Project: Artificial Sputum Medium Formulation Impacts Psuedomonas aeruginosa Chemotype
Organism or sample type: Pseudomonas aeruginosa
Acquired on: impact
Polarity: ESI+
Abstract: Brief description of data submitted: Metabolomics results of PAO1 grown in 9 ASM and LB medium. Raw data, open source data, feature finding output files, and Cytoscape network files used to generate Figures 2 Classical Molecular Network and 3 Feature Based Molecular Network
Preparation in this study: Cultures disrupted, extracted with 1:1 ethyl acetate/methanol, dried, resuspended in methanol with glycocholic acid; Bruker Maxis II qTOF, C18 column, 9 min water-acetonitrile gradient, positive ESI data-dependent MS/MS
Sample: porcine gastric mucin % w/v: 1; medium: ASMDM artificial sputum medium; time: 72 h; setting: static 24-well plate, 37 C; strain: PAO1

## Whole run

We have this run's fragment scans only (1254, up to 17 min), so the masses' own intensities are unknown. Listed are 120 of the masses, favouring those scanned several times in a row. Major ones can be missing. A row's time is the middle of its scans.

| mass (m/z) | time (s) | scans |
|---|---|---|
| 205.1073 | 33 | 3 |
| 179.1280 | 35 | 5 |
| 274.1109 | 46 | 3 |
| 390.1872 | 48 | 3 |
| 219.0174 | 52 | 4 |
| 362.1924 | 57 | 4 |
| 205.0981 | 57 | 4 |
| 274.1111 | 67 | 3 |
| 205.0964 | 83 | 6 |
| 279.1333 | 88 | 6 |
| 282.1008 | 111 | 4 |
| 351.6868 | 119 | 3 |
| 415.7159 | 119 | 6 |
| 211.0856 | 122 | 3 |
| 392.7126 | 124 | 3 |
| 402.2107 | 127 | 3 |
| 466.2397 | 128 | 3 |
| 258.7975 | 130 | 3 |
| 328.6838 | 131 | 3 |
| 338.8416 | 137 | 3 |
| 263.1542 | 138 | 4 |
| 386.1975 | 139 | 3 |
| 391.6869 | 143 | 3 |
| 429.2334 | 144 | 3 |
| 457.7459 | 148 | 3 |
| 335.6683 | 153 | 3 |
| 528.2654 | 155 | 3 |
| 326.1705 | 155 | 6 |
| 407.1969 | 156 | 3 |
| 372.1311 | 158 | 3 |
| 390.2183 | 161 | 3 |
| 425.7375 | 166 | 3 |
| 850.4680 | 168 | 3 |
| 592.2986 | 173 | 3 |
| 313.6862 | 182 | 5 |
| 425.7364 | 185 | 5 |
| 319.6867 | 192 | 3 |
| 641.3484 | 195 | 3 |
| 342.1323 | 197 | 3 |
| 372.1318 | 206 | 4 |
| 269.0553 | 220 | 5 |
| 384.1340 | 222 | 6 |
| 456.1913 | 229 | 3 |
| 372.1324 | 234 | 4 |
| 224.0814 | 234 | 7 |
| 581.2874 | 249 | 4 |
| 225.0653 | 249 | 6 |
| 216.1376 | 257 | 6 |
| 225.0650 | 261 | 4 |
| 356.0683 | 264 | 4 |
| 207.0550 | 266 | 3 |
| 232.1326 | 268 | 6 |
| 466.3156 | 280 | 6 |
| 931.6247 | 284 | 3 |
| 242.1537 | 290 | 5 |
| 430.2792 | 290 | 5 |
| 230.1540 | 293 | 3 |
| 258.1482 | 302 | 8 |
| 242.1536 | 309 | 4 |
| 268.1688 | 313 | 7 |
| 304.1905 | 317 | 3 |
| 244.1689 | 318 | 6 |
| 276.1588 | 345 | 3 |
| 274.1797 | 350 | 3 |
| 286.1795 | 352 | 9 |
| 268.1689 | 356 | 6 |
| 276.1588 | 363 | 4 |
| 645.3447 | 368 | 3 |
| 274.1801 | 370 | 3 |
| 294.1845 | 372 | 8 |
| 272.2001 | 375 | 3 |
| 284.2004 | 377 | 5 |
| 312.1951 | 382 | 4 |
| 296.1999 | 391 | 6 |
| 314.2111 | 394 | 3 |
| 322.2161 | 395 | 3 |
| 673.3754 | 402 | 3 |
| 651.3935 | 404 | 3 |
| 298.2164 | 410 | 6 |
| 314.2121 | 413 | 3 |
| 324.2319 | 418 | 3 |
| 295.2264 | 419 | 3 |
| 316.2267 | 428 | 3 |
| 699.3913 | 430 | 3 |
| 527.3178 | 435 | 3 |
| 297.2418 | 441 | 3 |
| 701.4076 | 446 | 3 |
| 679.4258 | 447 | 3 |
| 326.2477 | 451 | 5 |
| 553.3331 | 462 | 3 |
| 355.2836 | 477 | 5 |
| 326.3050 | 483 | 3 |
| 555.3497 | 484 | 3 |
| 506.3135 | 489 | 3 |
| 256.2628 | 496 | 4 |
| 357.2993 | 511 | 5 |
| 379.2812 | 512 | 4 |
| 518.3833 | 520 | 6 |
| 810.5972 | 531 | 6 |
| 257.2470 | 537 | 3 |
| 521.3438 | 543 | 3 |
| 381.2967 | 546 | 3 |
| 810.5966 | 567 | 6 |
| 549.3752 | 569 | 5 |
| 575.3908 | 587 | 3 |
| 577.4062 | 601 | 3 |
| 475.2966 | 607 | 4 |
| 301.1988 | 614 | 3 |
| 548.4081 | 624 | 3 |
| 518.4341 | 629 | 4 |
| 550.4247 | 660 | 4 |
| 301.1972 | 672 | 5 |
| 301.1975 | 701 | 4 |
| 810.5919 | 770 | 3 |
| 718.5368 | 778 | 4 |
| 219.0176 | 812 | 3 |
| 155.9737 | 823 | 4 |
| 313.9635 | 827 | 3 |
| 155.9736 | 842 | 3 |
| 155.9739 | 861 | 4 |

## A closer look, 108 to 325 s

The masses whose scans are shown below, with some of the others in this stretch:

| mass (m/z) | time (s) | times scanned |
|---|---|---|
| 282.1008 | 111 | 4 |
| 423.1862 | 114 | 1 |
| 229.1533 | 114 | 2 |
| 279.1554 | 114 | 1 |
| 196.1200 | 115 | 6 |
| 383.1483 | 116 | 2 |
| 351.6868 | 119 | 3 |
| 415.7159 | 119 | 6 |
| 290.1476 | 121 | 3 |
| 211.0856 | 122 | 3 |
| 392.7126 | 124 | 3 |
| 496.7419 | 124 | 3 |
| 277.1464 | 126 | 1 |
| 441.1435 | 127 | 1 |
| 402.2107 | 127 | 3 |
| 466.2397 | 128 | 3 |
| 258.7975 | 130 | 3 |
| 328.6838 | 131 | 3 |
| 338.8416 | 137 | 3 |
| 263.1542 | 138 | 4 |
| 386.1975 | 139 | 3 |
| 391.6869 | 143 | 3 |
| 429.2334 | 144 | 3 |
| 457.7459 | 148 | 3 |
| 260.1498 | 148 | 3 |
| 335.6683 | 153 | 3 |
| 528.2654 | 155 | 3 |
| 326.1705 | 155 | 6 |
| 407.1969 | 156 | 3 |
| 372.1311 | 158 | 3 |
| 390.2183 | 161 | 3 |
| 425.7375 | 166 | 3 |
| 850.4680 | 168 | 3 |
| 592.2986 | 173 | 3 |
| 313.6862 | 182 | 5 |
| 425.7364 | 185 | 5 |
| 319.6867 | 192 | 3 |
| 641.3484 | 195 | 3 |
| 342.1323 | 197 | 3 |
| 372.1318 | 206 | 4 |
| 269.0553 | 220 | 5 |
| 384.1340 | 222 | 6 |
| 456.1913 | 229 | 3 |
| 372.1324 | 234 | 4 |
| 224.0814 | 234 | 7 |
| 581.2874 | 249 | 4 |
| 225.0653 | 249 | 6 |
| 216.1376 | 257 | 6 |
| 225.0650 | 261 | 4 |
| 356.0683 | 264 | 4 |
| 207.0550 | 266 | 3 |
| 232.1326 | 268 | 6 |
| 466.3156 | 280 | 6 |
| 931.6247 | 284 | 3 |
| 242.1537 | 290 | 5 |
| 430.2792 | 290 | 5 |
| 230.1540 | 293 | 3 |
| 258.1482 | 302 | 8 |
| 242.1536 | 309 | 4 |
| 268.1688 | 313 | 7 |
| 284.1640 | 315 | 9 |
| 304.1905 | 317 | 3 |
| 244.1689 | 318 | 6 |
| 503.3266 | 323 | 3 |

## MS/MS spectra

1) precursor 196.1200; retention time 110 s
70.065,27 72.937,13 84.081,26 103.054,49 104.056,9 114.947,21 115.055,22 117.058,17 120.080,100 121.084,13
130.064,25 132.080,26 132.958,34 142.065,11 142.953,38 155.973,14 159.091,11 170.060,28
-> Small ions: 120.080 C8H10N+. Possible markers: 120.080 (phenylalanine immonium).

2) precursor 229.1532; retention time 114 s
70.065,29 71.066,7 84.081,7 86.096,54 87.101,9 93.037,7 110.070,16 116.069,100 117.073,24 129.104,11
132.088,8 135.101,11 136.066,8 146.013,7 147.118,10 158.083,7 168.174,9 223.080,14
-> Ion C11H21N2O3+, likely [M+H]+ of C11H20N2O3; structure open. Some main peaks are unassigned, so the spectrum may be mixed.

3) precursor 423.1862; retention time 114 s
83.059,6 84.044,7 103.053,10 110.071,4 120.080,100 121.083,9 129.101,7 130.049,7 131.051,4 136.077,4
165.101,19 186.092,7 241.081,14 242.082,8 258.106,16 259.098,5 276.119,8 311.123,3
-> Best ion formula, uncertain: C19H27N4O7+.
Annotated peaks: m/z 258.106 C10H16N3O5+ (C9H11NO2 lost); m/z 241.081 C10H13N2O5+ (C9H14N2O2 lost); m/z 165.101 C9H13N2O+; m/z 130.049 C5H8NO3+; m/z 129.101 C6H13N2O+; m/z 120.080 C8H10N+; m/z 103.053 C8H7+; m/z 84.044 C4H6NO+
Chance of each structure for C19H26N4O7 [M+H]+: Phe-Gln-Glu, NC(=O)CCC(NC(=O)C(N)Cc1ccccc1)C(=O)NC(CCC(=O)O)C(=O)O 6%; Phe-Glu-Gln, NC(=O)CCC(NC(=O)C(CCC(=O)O)NC(=O)C(N)Cc1ccccc1)C(=O)O 5%; CC(C(=O)O)C(NC(=O)C(CCC(N)=O)NC(=O)C(N)Cc1ccccc1)C(=O)O (in silico) 4%; something else 85%

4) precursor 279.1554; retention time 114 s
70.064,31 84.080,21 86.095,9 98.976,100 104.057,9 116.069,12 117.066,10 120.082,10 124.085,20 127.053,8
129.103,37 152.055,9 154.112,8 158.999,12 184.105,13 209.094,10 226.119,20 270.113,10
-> Small ions: 116.069 C5H10NO2+, 86.095 C5H12N+, 84.080 C5H10N+. Possible markers: 84.080 (lysine or pipecolate immonium).

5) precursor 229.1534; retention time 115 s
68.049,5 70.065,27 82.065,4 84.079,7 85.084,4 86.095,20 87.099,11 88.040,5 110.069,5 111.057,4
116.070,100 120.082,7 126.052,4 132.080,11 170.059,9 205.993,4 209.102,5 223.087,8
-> Ion C11H21N2O3+, likely [M+H]+ of C11H20N2O3; structure open.
Annotated peaks: m/z 132.080 C9H10N+; m/z 116.070 C5H10NO2+ (C6H11NO lost); m/z 88.040 C3H6NO2+ (C8H15NO lost); m/z 86.095 C5H12N+ (C6H9NO3 lost); m/z 84.079 C5H10N+ (C6H11NO3 lost); m/z 70.065 C4H8N+ (C7H13NO3 lost); m/z 68.049 C4H6N+ (C7H15NO3 lost)
Chance of each structure for C11H20N2O3 [M+H]+: H-Ile-Pro-OH, CCC(C)C(N)C(=O)N1CCCC1C(=O)O 16%; Leucylproline, CC(C)CC(N)C(=O)N1CCCC1C(=O)O 6%; something else 78%

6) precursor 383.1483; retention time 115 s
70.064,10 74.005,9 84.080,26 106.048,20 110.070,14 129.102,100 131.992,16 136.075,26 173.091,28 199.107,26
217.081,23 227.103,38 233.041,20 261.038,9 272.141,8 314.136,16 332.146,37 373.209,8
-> Small ions: 173.091 C7H13N2O3+, 136.075 C8H10NO+, 110.070 C5H8N3+, 84.080 C5H10N+, 70.064 C4H8N+. Possible markers: 136.075 (tyrosine immonium), 84.080 (lysine or pipecolate immonium).

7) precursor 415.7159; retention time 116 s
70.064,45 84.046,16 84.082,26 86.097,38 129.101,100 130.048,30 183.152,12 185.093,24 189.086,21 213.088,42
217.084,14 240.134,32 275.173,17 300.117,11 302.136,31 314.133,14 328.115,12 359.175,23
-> No confident match or formula.

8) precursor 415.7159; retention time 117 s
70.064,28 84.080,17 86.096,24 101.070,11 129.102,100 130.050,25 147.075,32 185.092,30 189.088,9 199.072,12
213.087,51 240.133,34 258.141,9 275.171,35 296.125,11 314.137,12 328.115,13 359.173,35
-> Small ions: 147.075 C5H11N2O3+, 130.050 C5H8NO3+, 101.070 C4H9N2O+, 86.096 C5H12N+, 84.080 C5H10N+, 70.064 C4H8N+. Possible markers: 86.096 (leucine or isoleucine immonium), 84.080 (lysine or pipecolate immonium), 70.064 (proline immonium).

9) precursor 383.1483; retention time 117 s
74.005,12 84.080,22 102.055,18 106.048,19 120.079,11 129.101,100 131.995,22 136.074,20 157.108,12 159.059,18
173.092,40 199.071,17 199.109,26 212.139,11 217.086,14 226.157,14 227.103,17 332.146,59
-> Small ions: 102.055 C4H8NO2+, 84.080 C5H10N+. Possible markers: 84.080 (lysine or pipecolate immonium).

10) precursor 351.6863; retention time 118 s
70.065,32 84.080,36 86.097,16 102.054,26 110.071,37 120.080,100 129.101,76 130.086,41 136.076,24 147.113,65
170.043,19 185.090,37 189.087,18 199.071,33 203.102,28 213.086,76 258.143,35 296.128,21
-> Small ions: 130.086 C6H12NO2+, 120.080 C8H10N+, 110.071 C5H8N3+, 102.054 C4H8NO2+, 86.097 C5H12N+, 84.080 C5H10N+, 70.065 C4H8N+. Possible markers: 120.080 (phenylalanine immonium), 110.071 (histidine immonium), 86.097 (leucine or isoleucine immonium).

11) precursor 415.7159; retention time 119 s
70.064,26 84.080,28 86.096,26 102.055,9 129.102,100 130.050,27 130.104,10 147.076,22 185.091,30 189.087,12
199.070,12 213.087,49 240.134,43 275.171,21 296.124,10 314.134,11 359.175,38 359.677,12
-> Small ions: 147.076 C5H11N2O3+, 130.050 C5H8NO3+, 102.055 C4H8NO2+, 86.096 C5H12N+, 84.080 C5H10N+, 70.064 C4H8N+. Possible markers: 86.096 (leucine or isoleucine immonium), 84.080 (lysine or pipecolate immonium), 70.064 (proline immonium).

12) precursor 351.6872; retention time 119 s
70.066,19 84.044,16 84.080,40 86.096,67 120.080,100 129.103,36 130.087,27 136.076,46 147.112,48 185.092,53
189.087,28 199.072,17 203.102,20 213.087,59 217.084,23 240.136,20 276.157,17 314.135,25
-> Small ions: 147.112 C6H15N2O2+, 136.076 C8H10NO+, 120.080 C8H10N+, 86.096 C5H12N+, 84.080 C5H10N+, 84.044 C4H6NO+, 70.066 C4H8N+. Possible markers: 136.076 (tyrosine immonium), 120.080 (phenylalanine immonium), 86.096 (leucine or isoleucine immonium).

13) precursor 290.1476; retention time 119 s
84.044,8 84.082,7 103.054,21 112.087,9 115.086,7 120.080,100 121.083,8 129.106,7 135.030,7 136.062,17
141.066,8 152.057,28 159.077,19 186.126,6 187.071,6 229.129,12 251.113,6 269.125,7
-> Small ions: 120.080 C8H10N+, 115.086 C5H11N2O+, 103.054 C8H7+, 84.044 C4H6NO+. Possible markers: 120.080 (phenylalanine immonium).

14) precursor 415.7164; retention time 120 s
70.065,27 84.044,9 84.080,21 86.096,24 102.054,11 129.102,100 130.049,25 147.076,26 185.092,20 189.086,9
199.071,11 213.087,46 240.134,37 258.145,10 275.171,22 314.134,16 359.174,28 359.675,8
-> Small ions: 147.076 C5H11N2O3+, 130.049 C5H8NO3+, 129.102 C6H13N2O+, 102.054 C4H8NO2+, 86.096 C5H12N+, 84.080 C5H10N+, 84.044 C4H6NO+, 70.065 C4H8N+. Possible markers: 86.096 (leucine or isoleucine immonium), 84.080 (lysine or pipecolate immonium), 70.065 (proline immonium).

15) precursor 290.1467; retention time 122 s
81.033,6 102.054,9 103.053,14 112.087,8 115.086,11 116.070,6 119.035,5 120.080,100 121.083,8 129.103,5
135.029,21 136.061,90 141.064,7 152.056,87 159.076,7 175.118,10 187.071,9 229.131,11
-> Small ions: 159.076 C6H11N2O3+, 120.080 C8H10N+, 116.070 C5H10NO2+, 115.086 C5H11N2O+, 103.053 C8H7+, 102.054 C4H8NO2+. Possible markers: 120.080 (phenylalanine immonium).

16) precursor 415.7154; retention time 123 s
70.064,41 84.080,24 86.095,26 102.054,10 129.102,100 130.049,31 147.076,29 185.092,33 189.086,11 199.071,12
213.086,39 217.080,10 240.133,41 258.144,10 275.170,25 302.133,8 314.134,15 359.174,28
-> Small ions: 147.076 C5H11N2O3+, 130.049 C5H8NO3+, 102.054 C4H8NO2+, 84.080 C5H10N+, 70.064 C4H8N+. Possible markers: 84.080 (lysine or pipecolate immonium), 70.064 (proline immonium).

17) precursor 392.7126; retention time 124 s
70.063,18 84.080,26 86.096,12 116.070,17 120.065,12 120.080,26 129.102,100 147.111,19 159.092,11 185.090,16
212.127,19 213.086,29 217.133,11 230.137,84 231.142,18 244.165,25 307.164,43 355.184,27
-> Small ions: 120.080 C8H10N+, 120.065 C4H10NO3+, 116.070 C5H10NO2+, 86.096 C5H12N+, 84.080 C5H10N+. Possible markers: 120.080 (phenylalanine immonium), 84.080 (lysine or pipecolate immonium).

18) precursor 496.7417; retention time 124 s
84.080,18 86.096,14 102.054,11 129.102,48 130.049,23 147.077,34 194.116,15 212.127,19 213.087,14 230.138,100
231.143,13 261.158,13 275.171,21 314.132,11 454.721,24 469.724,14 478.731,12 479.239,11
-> Neutral losses: H2O to 478.731. Small ions: 130.049 C5H8NO3+, 129.102 C6H13N2O+, 102.054 C4H8NO2+, 86.096 C5H12N+, 84.080 C5H10N+. Possible markers: 84.080 (lysine or pipecolate immonium).

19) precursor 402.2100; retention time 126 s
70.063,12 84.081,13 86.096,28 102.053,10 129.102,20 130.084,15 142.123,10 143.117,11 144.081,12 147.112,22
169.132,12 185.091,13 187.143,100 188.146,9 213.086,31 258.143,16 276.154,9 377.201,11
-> Small ions: 147.112 C6H15N2O2+, 144.081 C10H10N+, 143.117 C7H15N2O+, 129.102 C6H13N2O+, 86.096 C5H12N+. Possible markers: 86.096 (leucine or isoleucine immonium).

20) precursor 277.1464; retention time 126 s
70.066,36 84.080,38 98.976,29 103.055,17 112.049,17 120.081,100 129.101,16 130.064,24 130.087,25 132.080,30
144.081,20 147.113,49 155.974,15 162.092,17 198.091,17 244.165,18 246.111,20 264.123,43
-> Small ions: 144.081 C10H10N+, 132.080 C9H10N+, 130.064 C9H8N+, 120.081 C8H10N+, 84.080 C5H10N+. Possible markers: 130.064 (indole methylene), 120.081 (phenylalanine immonium), 84.080 (lysine or pipecolate immonium).

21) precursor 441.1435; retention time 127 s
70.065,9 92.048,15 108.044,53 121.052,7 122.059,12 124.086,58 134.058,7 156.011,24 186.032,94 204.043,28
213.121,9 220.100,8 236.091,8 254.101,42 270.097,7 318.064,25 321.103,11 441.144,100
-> Likely Cc1cc(C)nc(NS(=O)(=O)c2ccc(NC3OC(CO)C(O)C(O)C3O)cc2)n1 (C18H24N4O7S, [M+H]+).
Annotated peaks: m/z 441.144 C18H25N4O7S+ (precursor); m/z 321.103 C16H19NO4S+•; m/z 318.064 C12H16NO7S+ from *S(=O)(=O)c1ccc(NC2OC(CO)C(O)C(O)C2O)cc1; m/z 270.097 C12H16NO6+ (C6H9N3OS lost); m/z 254.101 C12H16NO5+ from *c1ccc(NC2OC(CO)C(O)C(O)C2O)cc1; m/z 236.091 C12H14NO4+; m/z 220.100 C9H18NO3S+; m/z 156.011 C6H6NO2S+; m/z 124.086 C6H10N3+ from *Nc1nc(C)cc(C)n1; m/z 122.059 C7H8NO+; m/z 108.044 C6H6NO+; m/z 92.048 C6H6N+; m/z 70.065 C4H8N+
Chance of each structure for C18H24N4O7S [M+H]+: Cc1cc(C)nc(NS(=O)(=O)c2ccc(NC3OC(CO)C(O)C(O)C3O)cc2)n1 76%; something else 24%

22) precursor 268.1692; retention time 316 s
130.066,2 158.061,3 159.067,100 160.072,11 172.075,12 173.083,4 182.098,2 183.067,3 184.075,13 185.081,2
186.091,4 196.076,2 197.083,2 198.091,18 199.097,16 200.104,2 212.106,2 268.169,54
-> Ion C18H22NO+, likely [M+H]+ of C18H21NO; structure open. Class: Quinolines and derivatives.
Annotated peaks: m/z 268.169 C18H22NO+ (precursor); m/z 199.097 C13H13NO+•; m/z 198.091 C13H12NO+ (C5H10 lost); m/z 184.075 C12H10NO+ (C6H12 lost); m/z 172.075 C11H10NO+ (C7H12 lost); m/z 159.067 C10H9NO+•

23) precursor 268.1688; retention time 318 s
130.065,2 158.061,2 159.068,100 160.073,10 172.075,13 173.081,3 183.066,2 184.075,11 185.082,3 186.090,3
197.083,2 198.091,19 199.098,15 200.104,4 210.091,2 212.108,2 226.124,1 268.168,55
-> Ion C18H22NO+, likely [M+H]+ of C18H21NO; structure open.
Annotated peaks: m/z 268.168 C18H22NO+ (precursor); m/z 199.098 C13H13NO+•; m/z 198.091 C13H12NO+ (C5H10 lost); m/z 184.075 C12H10NO+ (C6H12 lost); m/z 172.075 C11H10NO+ (C7H12 lost); m/z 159.068 C10H9NO+•

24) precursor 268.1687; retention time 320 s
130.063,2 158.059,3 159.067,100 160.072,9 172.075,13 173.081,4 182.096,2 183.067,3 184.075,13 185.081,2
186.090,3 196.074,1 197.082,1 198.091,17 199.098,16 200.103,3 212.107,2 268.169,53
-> Ion C18H22NO+, likely [M+H]+ of C18H21NO; structure open.
Annotated peaks: m/z 268.169 C18H22NO+ (precursor); m/z 199.098 C13H13NO+•; m/z 198.091 C13H12NO+ (C5H10 lost); m/z 184.075 C12H10NO+ (C6H12 lost); m/z 172.075 C11H10NO+ (C7H12 lost); m/z 159.067 C10H9NO+•

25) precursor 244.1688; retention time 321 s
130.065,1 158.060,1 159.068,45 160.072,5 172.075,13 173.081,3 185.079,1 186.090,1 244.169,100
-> C16H21NO, seen as [M+H]+; assigned to HHQ, CCCCCCCc1cc(=O)c2ccccc2[nH]1.
Annotated peaks: m/z 244.169 C16H22NO+ (precursor); m/z 172.075 C11H10NO+ from *CCc1cc(=O)c2ccccc2[nH]1; m/z 159.068 C10H9NO+•
Chance of each structure for C16H21NO [M+H]+: HHQ, CCCCCCCc1cc(=O)c2ccccc2[nH]1 100%; something else 0%

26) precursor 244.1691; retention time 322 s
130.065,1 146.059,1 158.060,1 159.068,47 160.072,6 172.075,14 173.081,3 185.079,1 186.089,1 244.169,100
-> C16H21NO, seen as [M+H]+; assigned to HHQ, CCCCCCCc1cc(=O)c2ccccc2[nH]1. Class: Quinolines and derivatives.
Annotated peaks: m/z 244.169 C16H22NO+ (precursor); m/z 172.075 C11H10NO+ from *CCc1cc(=O)c2ccccc2[nH]1; m/z 159.068 C10H9NO+•
Chance of each structure for C16H21NO [M+H]+: HHQ, CCCCCCCc1cc(=O)c2ccccc2[nH]1 100%; something else 0%

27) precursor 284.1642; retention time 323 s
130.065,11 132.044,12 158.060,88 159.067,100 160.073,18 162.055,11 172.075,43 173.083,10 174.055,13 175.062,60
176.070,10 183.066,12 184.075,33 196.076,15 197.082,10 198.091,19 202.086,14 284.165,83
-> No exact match. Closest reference: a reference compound, CCCCCC=CCc1c(C)c(O)c2ccccc2[n+]1[O-] ([M+H]+ 286.1802), shifted by -2.0157 (-H2). Ion C18H22NO2+, neutral C18H21NO2. Likely change: two fewer hydrogens (one more ring or double bond). Treat the relationship as a lead only.
Annotated peaks: m/z 284.165 C18H22NO2+ (precursor); m/z 202.086 C12H12NO2+ (C6H10 lost); m/z 198.091 C13H12NO+ (C5H10O lost); m/z 197.082 C13H11NO+•; m/z 184.075 C12H10NO+ (C6H12O lost); m/z 183.066 C12H9NO+•; m/z 176.070 C10H10NO2+ (C8H12 lost); m/z 175.062 C10H9NO2+•; m/z 174.055 C10H8NO2+ (C8H14 lost); m/z 173.083 C11H11NO+•; m/z 172.075 C11H10NO+ (C7H12O lost); m/z 162.055 C9H8NO2+ (C9H14 lost); m/z 159.067 C10H9NO+•; m/z 158.060 C10H8NO+ (C8H14O lost); m/z 132.044 C8H6NO+ (C10H16O lost); m/z 130.065 C9H8N+ (C9H14O2 lost)

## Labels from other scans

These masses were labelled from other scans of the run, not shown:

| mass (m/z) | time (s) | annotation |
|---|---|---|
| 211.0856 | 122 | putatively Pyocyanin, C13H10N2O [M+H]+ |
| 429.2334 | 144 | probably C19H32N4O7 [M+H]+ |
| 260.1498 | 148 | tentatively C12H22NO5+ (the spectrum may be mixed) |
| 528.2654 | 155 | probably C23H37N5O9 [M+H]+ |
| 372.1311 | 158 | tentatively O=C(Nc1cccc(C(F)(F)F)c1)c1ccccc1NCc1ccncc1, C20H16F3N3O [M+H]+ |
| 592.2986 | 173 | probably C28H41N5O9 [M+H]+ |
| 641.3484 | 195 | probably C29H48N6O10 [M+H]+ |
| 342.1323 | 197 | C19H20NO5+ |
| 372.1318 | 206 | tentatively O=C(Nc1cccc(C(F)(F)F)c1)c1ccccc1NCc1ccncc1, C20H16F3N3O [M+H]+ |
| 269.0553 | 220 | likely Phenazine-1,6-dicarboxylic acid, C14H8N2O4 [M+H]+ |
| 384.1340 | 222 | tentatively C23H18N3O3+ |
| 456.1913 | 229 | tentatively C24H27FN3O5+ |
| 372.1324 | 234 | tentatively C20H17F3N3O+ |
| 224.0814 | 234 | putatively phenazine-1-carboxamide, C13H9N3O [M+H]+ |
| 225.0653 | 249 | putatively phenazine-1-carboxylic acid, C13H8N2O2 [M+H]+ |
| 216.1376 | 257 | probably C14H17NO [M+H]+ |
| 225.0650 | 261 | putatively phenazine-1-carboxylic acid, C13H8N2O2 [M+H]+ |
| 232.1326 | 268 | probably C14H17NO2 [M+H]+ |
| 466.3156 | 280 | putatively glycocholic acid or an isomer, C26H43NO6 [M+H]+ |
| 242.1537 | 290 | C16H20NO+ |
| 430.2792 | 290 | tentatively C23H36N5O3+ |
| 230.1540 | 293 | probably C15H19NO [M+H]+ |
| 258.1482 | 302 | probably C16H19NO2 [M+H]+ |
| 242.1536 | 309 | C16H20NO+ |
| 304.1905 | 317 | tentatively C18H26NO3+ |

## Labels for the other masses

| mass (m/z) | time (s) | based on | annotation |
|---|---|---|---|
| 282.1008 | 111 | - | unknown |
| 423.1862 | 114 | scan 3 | tentatively C19H27N4O7+ |
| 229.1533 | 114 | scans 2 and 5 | probably C11H20N2O3 [M+H]+ (the spectrum may be mixed) |
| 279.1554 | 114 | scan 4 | unknown |
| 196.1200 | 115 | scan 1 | unknown |
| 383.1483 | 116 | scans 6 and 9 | unknown |
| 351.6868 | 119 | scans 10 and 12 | unknown |
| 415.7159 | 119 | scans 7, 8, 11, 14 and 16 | unknown |
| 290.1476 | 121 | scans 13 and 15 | unknown |
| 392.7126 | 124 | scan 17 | unknown |
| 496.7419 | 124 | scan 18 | unknown |
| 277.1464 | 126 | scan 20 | unknown |
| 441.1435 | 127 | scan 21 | likely Cc1cc(C)nc(NS(=O)(=O)c2ccc(NC3OC(CO)C(O)C(O)C3O)cc2)n1, C18H24N4O7S [M+H]+ |
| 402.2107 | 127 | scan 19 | unknown |
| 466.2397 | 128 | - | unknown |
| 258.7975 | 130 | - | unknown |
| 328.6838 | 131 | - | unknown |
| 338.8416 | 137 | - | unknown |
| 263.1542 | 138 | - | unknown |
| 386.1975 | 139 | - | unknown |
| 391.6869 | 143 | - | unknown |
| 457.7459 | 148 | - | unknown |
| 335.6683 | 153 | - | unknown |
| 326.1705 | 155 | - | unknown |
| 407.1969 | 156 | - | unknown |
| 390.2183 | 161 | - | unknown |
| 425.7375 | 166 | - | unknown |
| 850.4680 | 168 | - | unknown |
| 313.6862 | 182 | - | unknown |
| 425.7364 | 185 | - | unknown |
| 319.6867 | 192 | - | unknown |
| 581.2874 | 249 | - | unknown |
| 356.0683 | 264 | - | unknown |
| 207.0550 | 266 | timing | probably [M+H-H2O]+ of the molecule that gives 225.0650 (putatively phenazine-1-carboxylic acid) |
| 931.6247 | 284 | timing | probably [2M+H]+ of the molecule that gives 466.3156 (putatively glycocholic acid or an isomer) |
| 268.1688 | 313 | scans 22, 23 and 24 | probably C18H21NO [M+H]+ |
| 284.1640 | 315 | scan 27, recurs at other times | probably C18H21NO2 [M+H]+ (perhaps background, or a peak's tail) |
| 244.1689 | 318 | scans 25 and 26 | HHQ, C16H21NO [M+H]+ |
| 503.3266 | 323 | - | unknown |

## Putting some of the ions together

- At 261 s, 2 masses probably come from one molecule, putatively phenazine-1-carboxylic acid (C13H8N2O2): 225.0650 [M+H]+ and 207.0550 [M+H-H2O]+.
- At 280 s, 2 masses probably come from one molecule, putatively glycocholic acid or an isomer (C26H43NO6): 466.3156 [M+H]+ and 931.6247 [2M+H]+.